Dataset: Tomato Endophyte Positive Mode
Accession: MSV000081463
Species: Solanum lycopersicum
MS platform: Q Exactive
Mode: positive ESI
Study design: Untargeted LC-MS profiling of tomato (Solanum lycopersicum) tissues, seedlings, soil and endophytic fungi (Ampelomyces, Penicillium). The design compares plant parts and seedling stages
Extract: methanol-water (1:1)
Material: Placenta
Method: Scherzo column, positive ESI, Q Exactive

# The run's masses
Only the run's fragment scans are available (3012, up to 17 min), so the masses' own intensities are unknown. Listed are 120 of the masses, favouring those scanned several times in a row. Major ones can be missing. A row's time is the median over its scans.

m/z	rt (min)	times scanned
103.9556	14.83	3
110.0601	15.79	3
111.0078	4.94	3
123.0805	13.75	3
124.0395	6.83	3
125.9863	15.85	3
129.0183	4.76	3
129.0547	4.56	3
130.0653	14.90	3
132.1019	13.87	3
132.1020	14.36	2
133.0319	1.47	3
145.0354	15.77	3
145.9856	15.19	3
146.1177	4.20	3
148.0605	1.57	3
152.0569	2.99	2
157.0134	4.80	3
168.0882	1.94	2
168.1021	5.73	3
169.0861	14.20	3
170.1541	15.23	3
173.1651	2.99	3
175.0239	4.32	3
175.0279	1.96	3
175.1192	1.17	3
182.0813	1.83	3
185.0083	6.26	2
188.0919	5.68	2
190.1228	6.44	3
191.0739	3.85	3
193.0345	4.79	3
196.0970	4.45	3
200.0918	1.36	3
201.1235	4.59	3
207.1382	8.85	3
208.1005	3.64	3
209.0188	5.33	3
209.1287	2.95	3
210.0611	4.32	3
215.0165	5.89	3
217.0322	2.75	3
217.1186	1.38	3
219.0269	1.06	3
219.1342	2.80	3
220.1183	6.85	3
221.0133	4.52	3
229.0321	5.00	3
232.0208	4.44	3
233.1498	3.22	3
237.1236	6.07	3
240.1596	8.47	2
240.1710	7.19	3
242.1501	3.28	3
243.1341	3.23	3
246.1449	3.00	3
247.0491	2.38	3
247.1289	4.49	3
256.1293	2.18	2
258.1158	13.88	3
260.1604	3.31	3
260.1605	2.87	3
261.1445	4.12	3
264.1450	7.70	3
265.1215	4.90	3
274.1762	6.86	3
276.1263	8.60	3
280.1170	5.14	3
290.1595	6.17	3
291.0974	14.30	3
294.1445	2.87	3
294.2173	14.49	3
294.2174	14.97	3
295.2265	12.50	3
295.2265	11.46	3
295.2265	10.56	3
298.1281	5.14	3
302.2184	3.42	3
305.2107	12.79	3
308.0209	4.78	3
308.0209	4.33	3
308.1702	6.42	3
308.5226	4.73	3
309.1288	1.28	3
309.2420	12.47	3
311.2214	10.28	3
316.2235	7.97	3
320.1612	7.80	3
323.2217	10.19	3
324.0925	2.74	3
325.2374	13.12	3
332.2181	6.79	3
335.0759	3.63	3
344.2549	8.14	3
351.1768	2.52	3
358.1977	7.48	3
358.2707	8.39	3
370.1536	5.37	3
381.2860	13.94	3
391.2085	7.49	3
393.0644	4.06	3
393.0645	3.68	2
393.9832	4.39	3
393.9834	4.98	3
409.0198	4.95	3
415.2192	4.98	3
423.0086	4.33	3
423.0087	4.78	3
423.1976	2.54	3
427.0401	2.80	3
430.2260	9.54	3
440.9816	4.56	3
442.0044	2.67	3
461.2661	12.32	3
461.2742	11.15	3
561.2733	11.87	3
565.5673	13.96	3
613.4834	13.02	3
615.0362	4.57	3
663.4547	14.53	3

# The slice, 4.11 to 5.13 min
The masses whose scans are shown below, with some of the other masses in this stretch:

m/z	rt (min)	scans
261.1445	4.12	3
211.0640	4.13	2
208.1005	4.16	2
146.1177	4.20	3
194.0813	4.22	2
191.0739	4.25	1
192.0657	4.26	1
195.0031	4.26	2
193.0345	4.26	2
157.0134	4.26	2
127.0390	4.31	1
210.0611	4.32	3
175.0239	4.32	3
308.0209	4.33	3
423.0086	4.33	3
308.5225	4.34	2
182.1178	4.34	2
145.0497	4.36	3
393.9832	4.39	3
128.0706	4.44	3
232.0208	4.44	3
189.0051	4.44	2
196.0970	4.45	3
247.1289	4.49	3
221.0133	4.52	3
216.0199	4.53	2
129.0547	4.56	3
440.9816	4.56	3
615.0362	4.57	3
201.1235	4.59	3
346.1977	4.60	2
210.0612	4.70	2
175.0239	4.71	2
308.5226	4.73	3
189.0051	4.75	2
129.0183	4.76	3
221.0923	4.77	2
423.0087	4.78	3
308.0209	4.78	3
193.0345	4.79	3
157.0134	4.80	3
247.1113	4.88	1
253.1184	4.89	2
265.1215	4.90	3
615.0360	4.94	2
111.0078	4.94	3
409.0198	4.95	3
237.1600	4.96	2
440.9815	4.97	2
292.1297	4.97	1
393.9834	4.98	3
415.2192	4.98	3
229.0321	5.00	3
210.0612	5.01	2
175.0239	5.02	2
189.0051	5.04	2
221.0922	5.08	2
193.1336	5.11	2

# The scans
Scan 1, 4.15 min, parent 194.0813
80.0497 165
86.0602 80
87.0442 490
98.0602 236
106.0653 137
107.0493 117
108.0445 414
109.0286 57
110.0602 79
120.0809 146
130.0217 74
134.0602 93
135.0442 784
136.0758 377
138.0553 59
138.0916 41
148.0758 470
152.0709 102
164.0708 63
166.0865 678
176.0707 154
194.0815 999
Ion formula C10H12NO3+; adduct and structure open. Estimated probability 0.99.
Peaks:
80.0497 C5H6N+ (loss of C5H6O3)
86.0602 C4H8NO+ (loss of C6H4O2)
87.0442 C4H7O2+ (loss of C6H5NO)
98.0602 C5H8NO+ (loss of C5H4O2)
106.0653 C7H8N+ (loss of C3H4O3)
107.0493 C7H7O+ (loss of C3H5NO2)
108.0445 C6H6NO+ (loss of C4H6O2)
109.0286 C6H5O2+ (loss of C4H7NO)
110.0602 C6H8NO+ (loss of C4H4O2)
120.0809 C8H10N+ (loss of C2H2O3)
134.0602 C8H8NO+ (loss of C2H4O2)
135.0442 C8H7O2+ (loss of C2H5NO)
136.0758 C8H10NO+ (loss of C2H2O2)
138.0553 C7H8NO2+ (loss of C3H4O)
138.0916 C8H12NO+ (loss of C2O2)
148.0758 C9H10NO+ (loss of CH2O2)
152.0709 C8H10NO2+ (loss of C2H2O)
164.0708 C9H10NO2+ (loss of CH2O)
166.0865 C9H12NO2+ (loss of CO)
176.0707 C10H10NO2+ (loss of H2O)
194.0815 C10H12NO3+ precursor

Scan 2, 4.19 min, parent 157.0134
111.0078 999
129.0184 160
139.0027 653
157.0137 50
Ion formula C6H5O5+; adduct and structure open. Possibly formed in the source. Estimated probability 1.00.
Peaks:
111.0078 C5H3O3+ (loss of CH2O2)
129.0184 C5H5O4+ (loss of CO)
157.0137 C6H5O5+ precursor

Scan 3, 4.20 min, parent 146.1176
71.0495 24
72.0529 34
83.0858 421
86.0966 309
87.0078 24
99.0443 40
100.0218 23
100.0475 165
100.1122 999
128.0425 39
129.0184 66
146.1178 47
Ion formula C7H16NO2+; adduct and structure open. Estimated probability 1.00.
Peaks:
83.0858 C6H11+ (loss of CH5NO2)
86.0966 C5H12N+ (loss of C2H4O2)
100.1122 C6H14N+ (loss of CH2O2)
146.1178 C7H16NO2+ precursor

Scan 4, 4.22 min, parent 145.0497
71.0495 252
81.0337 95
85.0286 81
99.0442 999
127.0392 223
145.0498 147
Ion formula C6H9O4+; adduct and structure open. Estimated probability 1.00.
Peaks:
71.0495 C4H7O+ (loss of C2H2O3)
81.0337 C5H5O+ (loss of CH2O2 + H2O)
85.0286 C4H5O2+ (loss of C2H4O2)
99.0442 C5H7O2+ (loss of CH2O2)
127.0392 C6H7O3+ (loss of H2O)
145.0498 C6H9O4+ precursor

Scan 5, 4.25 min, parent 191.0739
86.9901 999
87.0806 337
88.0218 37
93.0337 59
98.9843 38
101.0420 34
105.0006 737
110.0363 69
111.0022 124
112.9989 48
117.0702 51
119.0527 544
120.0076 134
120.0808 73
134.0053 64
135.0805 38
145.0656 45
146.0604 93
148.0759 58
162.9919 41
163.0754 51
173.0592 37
Ion formula C8H15O3S+; adduct and structure open. Another ion of the same compound would help confirm this. Estimated probability 0.97.
Peaks:
86.9901 C3H3OS+ (loss of C5H12O2)
87.0806 C5H11O+ (loss of C3H4O2S)
93.0337 C6H5O+
105.0006 C3H5O2S+ (loss of C5H10O)
119.0527 C5H11OS+ (loss of C3H4O2)

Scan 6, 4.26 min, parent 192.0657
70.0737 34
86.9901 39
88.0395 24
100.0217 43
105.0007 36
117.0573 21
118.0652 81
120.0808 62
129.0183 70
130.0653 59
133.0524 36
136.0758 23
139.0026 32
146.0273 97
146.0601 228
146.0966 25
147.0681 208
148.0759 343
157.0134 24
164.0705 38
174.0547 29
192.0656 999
Ion formula C10H10NO3+; adduct and structure open. Estimated probability 0.99.
Peaks:
88.0395 C3H6NO2+ (loss of C7H4O)
118.0652 C8H8N+ (loss of C2H2O3)
120.0808 C8H10N+ (loss of C2O3)
130.0653 C9H8N+ (loss of CH2O3)
133.0524 C8H7NO+•
136.0758 C8H10NO+ (loss of C2O2)
146.0601 C9H8NO+ (loss of CH2O2)
147.0681 C9H9NO+•
148.0759 C9H10NO+ (loss of CO2)
164.0705 C9H10NO2+ (loss of CO)
174.0547 C10H8NO2+ (loss of H2O)
192.0656 C10H10NO3+ precursor

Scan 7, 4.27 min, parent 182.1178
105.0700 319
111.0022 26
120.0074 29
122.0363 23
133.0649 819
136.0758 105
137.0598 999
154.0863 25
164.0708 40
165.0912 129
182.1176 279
C10H16NO2+; most likely C10H15NO2 as [M+H]+. No structure assigned. Estimated probability 0.99.
Peaks:
105.0700 C8H9+ (loss of C2H7NO2)
133.0649 C9H9O+
136.0758 C8H10NO+ (loss of C2H6O)
137.0598 C8H9O2+ (loss of C2H7N)
165.0912 C10H13O2+ (loss of NH3)
182.1176 C10H16NO2+ precursor
Chance of each structure for C10H15NO2 [M+H]+:
4-(3-aminopropyl)-2-methoxyphenol, COc1cc(CCCN)ccc1O (in silico) 7%
4-Hydroxy-3-methoxyamphetamine, COc1cc(CC(C)N)ccc1O 3%
other 90%

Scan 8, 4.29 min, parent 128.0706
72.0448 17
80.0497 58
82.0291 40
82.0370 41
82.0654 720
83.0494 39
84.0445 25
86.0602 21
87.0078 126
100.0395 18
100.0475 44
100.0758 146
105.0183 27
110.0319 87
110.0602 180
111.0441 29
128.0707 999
Ion formula C6H10NO2+; adduct and structure open. Estimated probability 1.00.
Peaks:
80.0497 C5H6N+ (loss of CH4O2)
82.0291 C4H4NO+ (loss of C2H6O)
82.0654 C5H8N+ (loss of CH2O2)
83.0494 C5H7O+ (loss of CH3NO)
100.0758 C5H10NO+ (loss of CO)
110.0602 C6H8NO+ (loss of H2O)
128.0707 C6H10NO2+ precursor

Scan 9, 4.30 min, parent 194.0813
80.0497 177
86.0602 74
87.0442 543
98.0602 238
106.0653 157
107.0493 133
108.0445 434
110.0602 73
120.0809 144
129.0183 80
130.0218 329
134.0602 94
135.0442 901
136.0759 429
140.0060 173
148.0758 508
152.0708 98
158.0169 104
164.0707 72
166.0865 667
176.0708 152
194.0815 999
Ion formula C10H12NO3+; adduct and structure open. Estimated probability 0.99.
Peaks:
80.0497 C5H6N+ (loss of C5H6O3)
86.0602 C4H8NO+ (loss of C6H4O2)
87.0442 C4H7O2+ (loss of C6H5NO)
98.0602 C5H8NO+ (loss of C5H4O2)
106.0653 C7H8N+ (loss of C3H4O3)
107.0493 C7H7O+ (loss of C3H5NO2)
108.0445 C6H6NO+ (loss of C4H6O2)
110.0602 C6H8NO+ (loss of C4H4O2)
120.0809 C8H10N+ (loss of C2H2O3)
134.0602 C8H8NO+ (loss of C2H4O2)
135.0442 C8H7O2+ (loss of C2H5NO)
136.0759 C8H10NO+ (loss of C2H2O2)
148.0758 C9H10NO+ (loss of CH2O2)
152.0708 C8H10NO2+ (loss of C2H2O)
164.0707 C9H10NO2+ (loss of CH2O)
166.0865 C9H12NO2+ (loss of CO)
176.0708 C10H10NO2+ (loss of H2O)
194.0815 C10H12NO3+ precursor

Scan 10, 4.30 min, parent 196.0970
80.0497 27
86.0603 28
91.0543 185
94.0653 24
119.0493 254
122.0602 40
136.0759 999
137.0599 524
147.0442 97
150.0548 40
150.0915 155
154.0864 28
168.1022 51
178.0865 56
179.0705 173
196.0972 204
[M+H]+ of Tyrosine methyl ester (C10H13NO3); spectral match. COC(=O)C(N)Cc1ccc(O)cc1 Isomers are not excluded.
Peaks:
91.0543 C7H7+ benzyl/tropylium
119.0493 C8H7O+ (loss of C2H7NO2)
136.0759 C8H10NO+ tyrosine immonium
137.0599 C8H9O2+ (loss of C2H5NO)
147.0442 C9H7O2+
179.0705 C10H11O3+ (loss of NH3)
196.0972 C10H14NO3+ precursor

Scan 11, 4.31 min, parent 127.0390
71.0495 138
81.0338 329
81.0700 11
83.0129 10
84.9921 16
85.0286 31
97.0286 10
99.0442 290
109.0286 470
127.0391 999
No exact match. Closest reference: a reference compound, Cc1cc(O)c(C)o1 ([M+H]+ 113.0597), shifted by +13.9793 (+O -H2). Ion C6H7O3+, neutral C6H6O3. Most simply CH2 oxidized to a carbonyl, position undetermined. The formula is firmer than the structure.
Peaks:
71.0495 C4H7O+ (loss of C2O2)
81.0338 C5H5O+ (loss of CH2O2)
83.0129 C4H3O2+ (loss of C2H4O)
84.9921 C3HO3+ (loss of C3H6)
85.0286 C4H5O2+ (loss of C2H2O)
99.0442 C5H7O2+ (loss of CO)
109.0286 C6H5O2+ (loss of H2O)
127.0391 C6H7O3+ precursor

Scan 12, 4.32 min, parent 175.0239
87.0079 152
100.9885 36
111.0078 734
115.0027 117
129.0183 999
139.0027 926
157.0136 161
Ion formula C6H7O6+; adduct and structure open. Possibly formed in the source. Estimated probability 1.00.
Peaks:
87.0079 C3H3O3+ (loss of C3H4O3)
111.0078 C5H3O3+ (loss of CH2O2 + H2O)
115.0027 C4H3O4+ (loss of C2H4O2)
129.0183 C5H5O4+ (loss of CH2O2)
157.0136 C6H5O5+ (loss of H2O)

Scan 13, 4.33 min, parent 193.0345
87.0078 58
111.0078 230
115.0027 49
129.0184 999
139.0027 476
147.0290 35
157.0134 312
Putatively Citric acid (C6H8O7, [M+H]+): O=C(O)CC(O)(CC(=O)O)C(=O)O.
Peaks:
87.0078 C3H3O3+ (loss of C3H6O4)
111.0078 C5H3O3+
115.0027 C4H3O4+ (loss of C2H6O3)
129.0184 C5H5O4+ (loss of CH2O2 + H2O)
147.0290 C5H7O5+ (loss of CH2O2)
157.0134 C6H5O5+ (loss of 2 H2O)

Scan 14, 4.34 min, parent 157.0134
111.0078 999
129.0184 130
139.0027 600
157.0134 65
Comes out with scan 13, and together they fit one molecule, C6H8O7, as [M+H]+ there and [M+H-2H2O]+ here. The ion is then C6H5O5+.
Peaks:
111.0078 C5H3O3+ (loss of CH2O2)
129.0184 C5H5O4+ (loss of CO)
157.0134 C6H5O5+ precursor

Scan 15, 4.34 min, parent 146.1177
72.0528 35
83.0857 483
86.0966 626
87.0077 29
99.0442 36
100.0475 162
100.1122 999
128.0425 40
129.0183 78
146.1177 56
Ion formula C7H16NO2+; adduct and structure open. Estimated probability 1.00. Class: Carboxylic acids and derivatives.
Peaks:
83.0857 C6H11+ (loss of CH5NO2)
86.0966 C5H12N+ (loss of C2H4O2)
100.1122 C6H14N+ (loss of CH2O2)
146.1177 C7H16NO2+ precursor

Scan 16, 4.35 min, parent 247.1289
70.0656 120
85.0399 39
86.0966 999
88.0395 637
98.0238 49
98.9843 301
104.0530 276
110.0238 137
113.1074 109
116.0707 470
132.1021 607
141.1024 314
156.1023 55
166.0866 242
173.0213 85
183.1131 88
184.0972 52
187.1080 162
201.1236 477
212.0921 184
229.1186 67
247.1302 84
Formula C10H18N2O5, ion [M+H]+. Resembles aspartylleucine (CC(C)CC(NC(=O)C(N)CC(=O)O)C(=O)O) but not peak for peak; possibly an isomer. (Carboxylic acids and derivatives).
Peaks:
70.0656 C4H8N+ (loss of C6H11NO5)
85.0399 C3H5N2O+ (loss of C7H14O4)
86.0966 C5H12N+ (loss of C5H7NO5)
88.0395 C3H6NO2+ (loss of C7H13NO3)
98.0238 C4H4NO2+ (loss of C6H15NO3)
110.0238 C5H4NO2+
113.1074 C6H13N2+ (loss of C4H6O5)
116.0707 C5H10NO2+ (loss of C5H9NO3)
132.1021 C6H14NO2+ (loss of C4H5NO3)
141.1024 C7H13N2O+ (loss of C3H6O4)
156.1023 C8H14NO2+ (loss of C2H5NO3)
166.0866 C9H12NO2+
183.1131 C9H15N2O2+ (loss of CH2O2 + H2O)
184.0972 C9H14NO3+ (loss of CH5NO2)
187.1080 C8H15N2O3+ (loss of C2H4O2)
201.1236 C9H17N2O3+ (loss of CH2O2)
212.0921 C10H14NO4+ (loss of H2O + NH3)
229.1186 C10H17N2O4+ (loss of H2O)
247.1302 C10H19N2O5+ precursor

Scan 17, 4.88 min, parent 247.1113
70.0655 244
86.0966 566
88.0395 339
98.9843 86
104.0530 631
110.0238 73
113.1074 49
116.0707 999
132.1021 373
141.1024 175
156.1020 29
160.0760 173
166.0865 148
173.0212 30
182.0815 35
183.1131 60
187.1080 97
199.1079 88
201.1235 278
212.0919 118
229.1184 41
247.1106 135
[M+H]+ of C10H18N2O3S; a weak lead is Methionylproline, CSCCC(N)C(=O)N1CCCC1C(=O)O or something close to it. Estimated probability 0.69. Class: Carboxylic acids and derivatives.
Peaks:
70.0655 C4H8N+ (loss of C6H11NO3S)
86.0966 C5H12N+ (loss of C5H7NO3S)
88.0395 C3H6NO2+ (loss of C7H13NOS)
104.0530 C4H10NS+ (loss of C6H9NO3)
110.0238 C5H4NO2+
113.1074 C6H13N2+ (loss of C4H6O3S)
116.0707 C5H10NO2+ (loss of C5H9NOS)
132.1021 C6H14NO2+ (loss of C4H5NOS)
141.1024 C7H13N2O+ (loss of C3H6O2S)
160.0760 C10H10NO+
166.0865 C9H12NO2+
183.1131 C9H15N2O2+ (loss of CH4OS)
187.1080 C8H15N2O3+ (loss of C2H4S)
199.1079 C9H15N2O3+ (loss of CH4S)
201.1235 C9H17N2O3+ (loss of CH2S)
247.1106 C10H19N2O3S+ precursor

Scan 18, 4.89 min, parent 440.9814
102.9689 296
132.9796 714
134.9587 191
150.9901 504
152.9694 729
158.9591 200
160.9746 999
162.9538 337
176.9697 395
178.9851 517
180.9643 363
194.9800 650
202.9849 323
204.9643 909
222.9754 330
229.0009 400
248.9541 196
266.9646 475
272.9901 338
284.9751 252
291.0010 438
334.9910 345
Reads as inorganic or metal-containing ion. Estimated probability 0.80.

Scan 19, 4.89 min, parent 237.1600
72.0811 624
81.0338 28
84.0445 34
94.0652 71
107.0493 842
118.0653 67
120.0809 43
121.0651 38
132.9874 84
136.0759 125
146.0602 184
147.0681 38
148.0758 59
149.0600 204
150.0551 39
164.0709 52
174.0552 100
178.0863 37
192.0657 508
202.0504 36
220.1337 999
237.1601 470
[M+H]+ of C13H20N2O2, probably N-(4-aminobutyl)-3-(4-hydroxyphenyl)propanimidic acid, NCCCCNC(=O)CCc1ccc(O)cc1. Estimated probability 0.74.
Peaks:
72.0811 C4H10N+ (*CCCCN)
94.0652 C6H8N+ (loss of C7H13NO2)
107.0493 C7H7O+ hydroxybenzyl
118.0653 C8H8N+ (loss of C5H13NO2)
120.0809 C8H10N+ (loss of C5H11NO2)
136.0759 C8H10NO+ (loss of C5H11NO)
148.0758 C9H10NO+ (loss of C4H11NO)
149.0600 C9H9O2+ (*C(=O)CCc1ccc(O)cc1)
164.0709 C9H10NO2+ (*NC(=O)CCc1ccc(O)cc1)
220.1337 C13H18NO2+ (loss of NH3)
237.1601 C13H21N2O2+ precursor
Chance of each structure for C13H20N2O2 [M+H]+:
N-(4-aminobutyl)-3-(4-hydroxyphenyl)propanimidic acid, NCCCCNC(=O)CCc1ccc(O)cc1 74%
other 26%

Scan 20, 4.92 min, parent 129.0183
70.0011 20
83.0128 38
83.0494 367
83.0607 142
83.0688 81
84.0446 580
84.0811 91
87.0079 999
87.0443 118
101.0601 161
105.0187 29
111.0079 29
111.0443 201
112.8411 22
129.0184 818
Tentative composition C5H5O4+. Possibly formed in the source.

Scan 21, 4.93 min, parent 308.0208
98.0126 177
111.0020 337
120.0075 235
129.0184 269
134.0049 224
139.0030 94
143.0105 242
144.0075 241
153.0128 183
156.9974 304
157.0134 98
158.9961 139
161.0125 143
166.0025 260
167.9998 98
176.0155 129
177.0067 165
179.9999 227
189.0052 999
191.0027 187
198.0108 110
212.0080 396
Reads as calcium adduct ion (CaC9H15NO6Cl+). Estimated probability 0.65.

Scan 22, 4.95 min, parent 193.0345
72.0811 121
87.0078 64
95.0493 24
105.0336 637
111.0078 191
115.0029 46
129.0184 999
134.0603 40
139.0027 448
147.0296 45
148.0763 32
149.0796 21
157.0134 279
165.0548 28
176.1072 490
[M+H]+ of C6H8O7, probably Citric acid, O=C(O)CC(O)(CC(=O)O)C(=O)O. Estimated probability 0.87.
Peaks:
87.0078 C3H3O3+ (loss of C3H6O4)
111.0078 C5H3O3+
115.0029 C4H3O4+ (loss of C2H6O3)
129.0184 C5H5O4+ (loss of CH2O2 + H2O)
147.0296 C5H7O5+ (loss of CH2O2)
157.0134 C6H5O5+ (loss of 2 H2O)
Chance of each structure for C6H8O7 [M+H]+:
Citric acid, O=C(O)CC(O)(CC(=O)O)C(=O)O 87%
other 13%

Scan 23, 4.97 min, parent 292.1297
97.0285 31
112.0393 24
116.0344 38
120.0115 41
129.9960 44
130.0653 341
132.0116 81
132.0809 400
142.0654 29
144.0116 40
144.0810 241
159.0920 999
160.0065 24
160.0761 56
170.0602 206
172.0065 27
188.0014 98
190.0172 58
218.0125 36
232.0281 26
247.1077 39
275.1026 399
[M+H]+ of C14H17N3O4; probably Trp-Ser, NC(Cc1c[nH]c2ccccc12)C(=O)NC(CO)C(=O)O or a near isomer. Estimated probability 0.72.
Peaks:
130.0653 C9H8N+ (loss of C5H10N2O4)
132.0809 C9H10N+ (loss of C5H8N2O4)
144.0810 C10H10N+ (loss of C4H8N2O4)
159.0920 C10H11N2+ (loss of C4H7NO4)
160.0761 C10H10NO+ (loss of C4H8N2O3)
170.0602 C11H8NO+ (loss of C3H10N2O3)
275.1026 C14H15N2O4+ (loss of NH3)

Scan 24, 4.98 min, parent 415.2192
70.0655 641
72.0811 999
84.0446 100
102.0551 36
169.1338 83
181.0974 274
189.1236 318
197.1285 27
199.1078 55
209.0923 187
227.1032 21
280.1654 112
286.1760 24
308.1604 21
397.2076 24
C18H31N4O7+; most likely C18H30N4O7 as [M+H]+. No structure assigned. Estimated probability 1.00. Class: Polypeptides.
Peaks:
70.0655 C4H8N+
72.0811 C4H10N+
84.0446 C4H6NO+
169.1338 C9H17N2O+
181.0974 C9H13N2O2+
189.1236 C8H17N2O3+
199.1078 C9H15N2O3+
209.0923 C10H13N2O3+
280.1654 C14H22N3O3+ (loss of C4H9NO4)
Chance of each structure for C18H30N4O7 [M+H]+:
CC(NC(=O)C(NC(=O)C1CCCN1C(=O)C(N)CCC(=O)O)C(C)C)C(=O)O (in silico) 15%
other 85%

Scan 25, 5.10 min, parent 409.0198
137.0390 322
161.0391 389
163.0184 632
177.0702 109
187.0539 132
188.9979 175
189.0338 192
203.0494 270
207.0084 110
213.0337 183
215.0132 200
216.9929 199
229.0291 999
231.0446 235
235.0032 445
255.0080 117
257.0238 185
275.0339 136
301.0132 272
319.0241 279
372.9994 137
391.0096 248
Reads as metal adduct ion. Estimated probability 0.76.

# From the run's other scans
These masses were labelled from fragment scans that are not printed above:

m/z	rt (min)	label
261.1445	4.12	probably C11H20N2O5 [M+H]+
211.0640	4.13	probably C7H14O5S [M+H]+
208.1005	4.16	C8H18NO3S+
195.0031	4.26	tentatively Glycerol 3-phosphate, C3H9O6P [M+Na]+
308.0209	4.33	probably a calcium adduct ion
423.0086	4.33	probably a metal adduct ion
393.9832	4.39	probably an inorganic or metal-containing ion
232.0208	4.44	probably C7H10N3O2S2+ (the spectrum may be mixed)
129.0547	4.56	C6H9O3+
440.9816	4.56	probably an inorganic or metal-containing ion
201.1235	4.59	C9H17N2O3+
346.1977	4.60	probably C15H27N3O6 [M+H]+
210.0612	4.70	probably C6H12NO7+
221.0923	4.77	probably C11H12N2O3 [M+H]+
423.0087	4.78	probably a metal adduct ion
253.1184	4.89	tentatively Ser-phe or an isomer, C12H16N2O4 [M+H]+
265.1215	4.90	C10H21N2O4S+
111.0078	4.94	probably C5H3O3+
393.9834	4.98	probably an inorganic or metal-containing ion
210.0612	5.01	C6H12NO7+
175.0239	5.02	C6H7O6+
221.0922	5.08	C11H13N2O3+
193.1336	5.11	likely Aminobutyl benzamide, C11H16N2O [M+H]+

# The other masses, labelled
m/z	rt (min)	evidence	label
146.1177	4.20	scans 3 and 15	C7H16NO2+
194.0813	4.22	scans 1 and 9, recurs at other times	C10H12NO3+ (perhaps background, or a peak's tail)
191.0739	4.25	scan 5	probably C8H15O3S+
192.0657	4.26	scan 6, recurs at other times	C10H10NO3+ (perhaps background, or a peak's tail)
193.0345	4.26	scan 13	putatively Citric acid, C6H8O7 [M+H]+
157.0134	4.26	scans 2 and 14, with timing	probably [M+H-2H2O]+ of the molecule that gives 193.0345 (putatively Citric acid)
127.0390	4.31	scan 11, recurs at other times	probably C6H6O3 [M+H]+ (perhaps background, or a peak's tail)
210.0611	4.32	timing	probably [M+NH4]+ of the molecule that gives 193.0345 (putatively Citric acid)
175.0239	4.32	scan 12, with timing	probably [M+H-H2O]+ of the molecule that gives 193.0345 (putatively Citric acid)
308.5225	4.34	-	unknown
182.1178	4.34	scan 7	probably C10H15NO2 [M+H]+
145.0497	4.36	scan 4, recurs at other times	C6H9O4+ (perhaps background, or a peak's tail)
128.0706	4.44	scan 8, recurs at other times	C6H10NO2+ (perhaps background, or a peak's tail)
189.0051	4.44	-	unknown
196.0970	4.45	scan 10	putatively Tyrosine methyl ester, C10H13NO3 [M+H]+
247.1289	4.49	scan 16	tentatively aspartylleucine or an isomer, C10H18N2O5 [M+H]+
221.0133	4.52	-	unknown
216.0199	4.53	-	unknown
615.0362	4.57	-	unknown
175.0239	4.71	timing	probably [M+H-H2O]+ of the molecule that gives 193.0345 (likely Citric acid)
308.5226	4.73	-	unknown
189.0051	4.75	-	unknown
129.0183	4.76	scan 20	tentatively C5H5O4+
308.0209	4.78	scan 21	probably a calcium adduct ion
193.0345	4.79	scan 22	likely Citric acid, C6H8O7 [M+H]+
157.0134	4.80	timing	probably [M+H-2H2O]+ of the molecule that gives 193.0345 (likely Citric acid)
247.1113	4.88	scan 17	tentatively Methionylproline or an isomer, C10H18N2O3S [M+H]+
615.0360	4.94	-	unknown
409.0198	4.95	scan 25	probably a metal adduct ion
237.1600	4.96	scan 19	likely N-(4-aminobutyl)-3-(4-hydroxyphenyl)propanimidic acid, C13H20N2O2 [M+H]+
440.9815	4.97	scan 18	probably an inorganic or metal-containing ion
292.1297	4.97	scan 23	likely Trp-Ser or an isomer, C14H17N3O4 [M+H]+
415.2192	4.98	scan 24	probably C18H30N4O7 [M+H]+
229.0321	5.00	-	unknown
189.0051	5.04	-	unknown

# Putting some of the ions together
- At 4.26 min, 4 masses probably come from one molecule, putatively Citric acid (C6H8O7): 193.0345 [M+H]+, 210.0611 [M+NH4]+, 175.0239 [M+H-H2O]+ and 157.0134 [M+H-2H2O]+.
- At 4.79 min, 3 masses probably come from one molecule, likely Citric acid (C6H8O7): 193.0345 [M+H]+, 175.0239 [M+H-H2O]+ and 157.0134 [M+H-2H2O]+.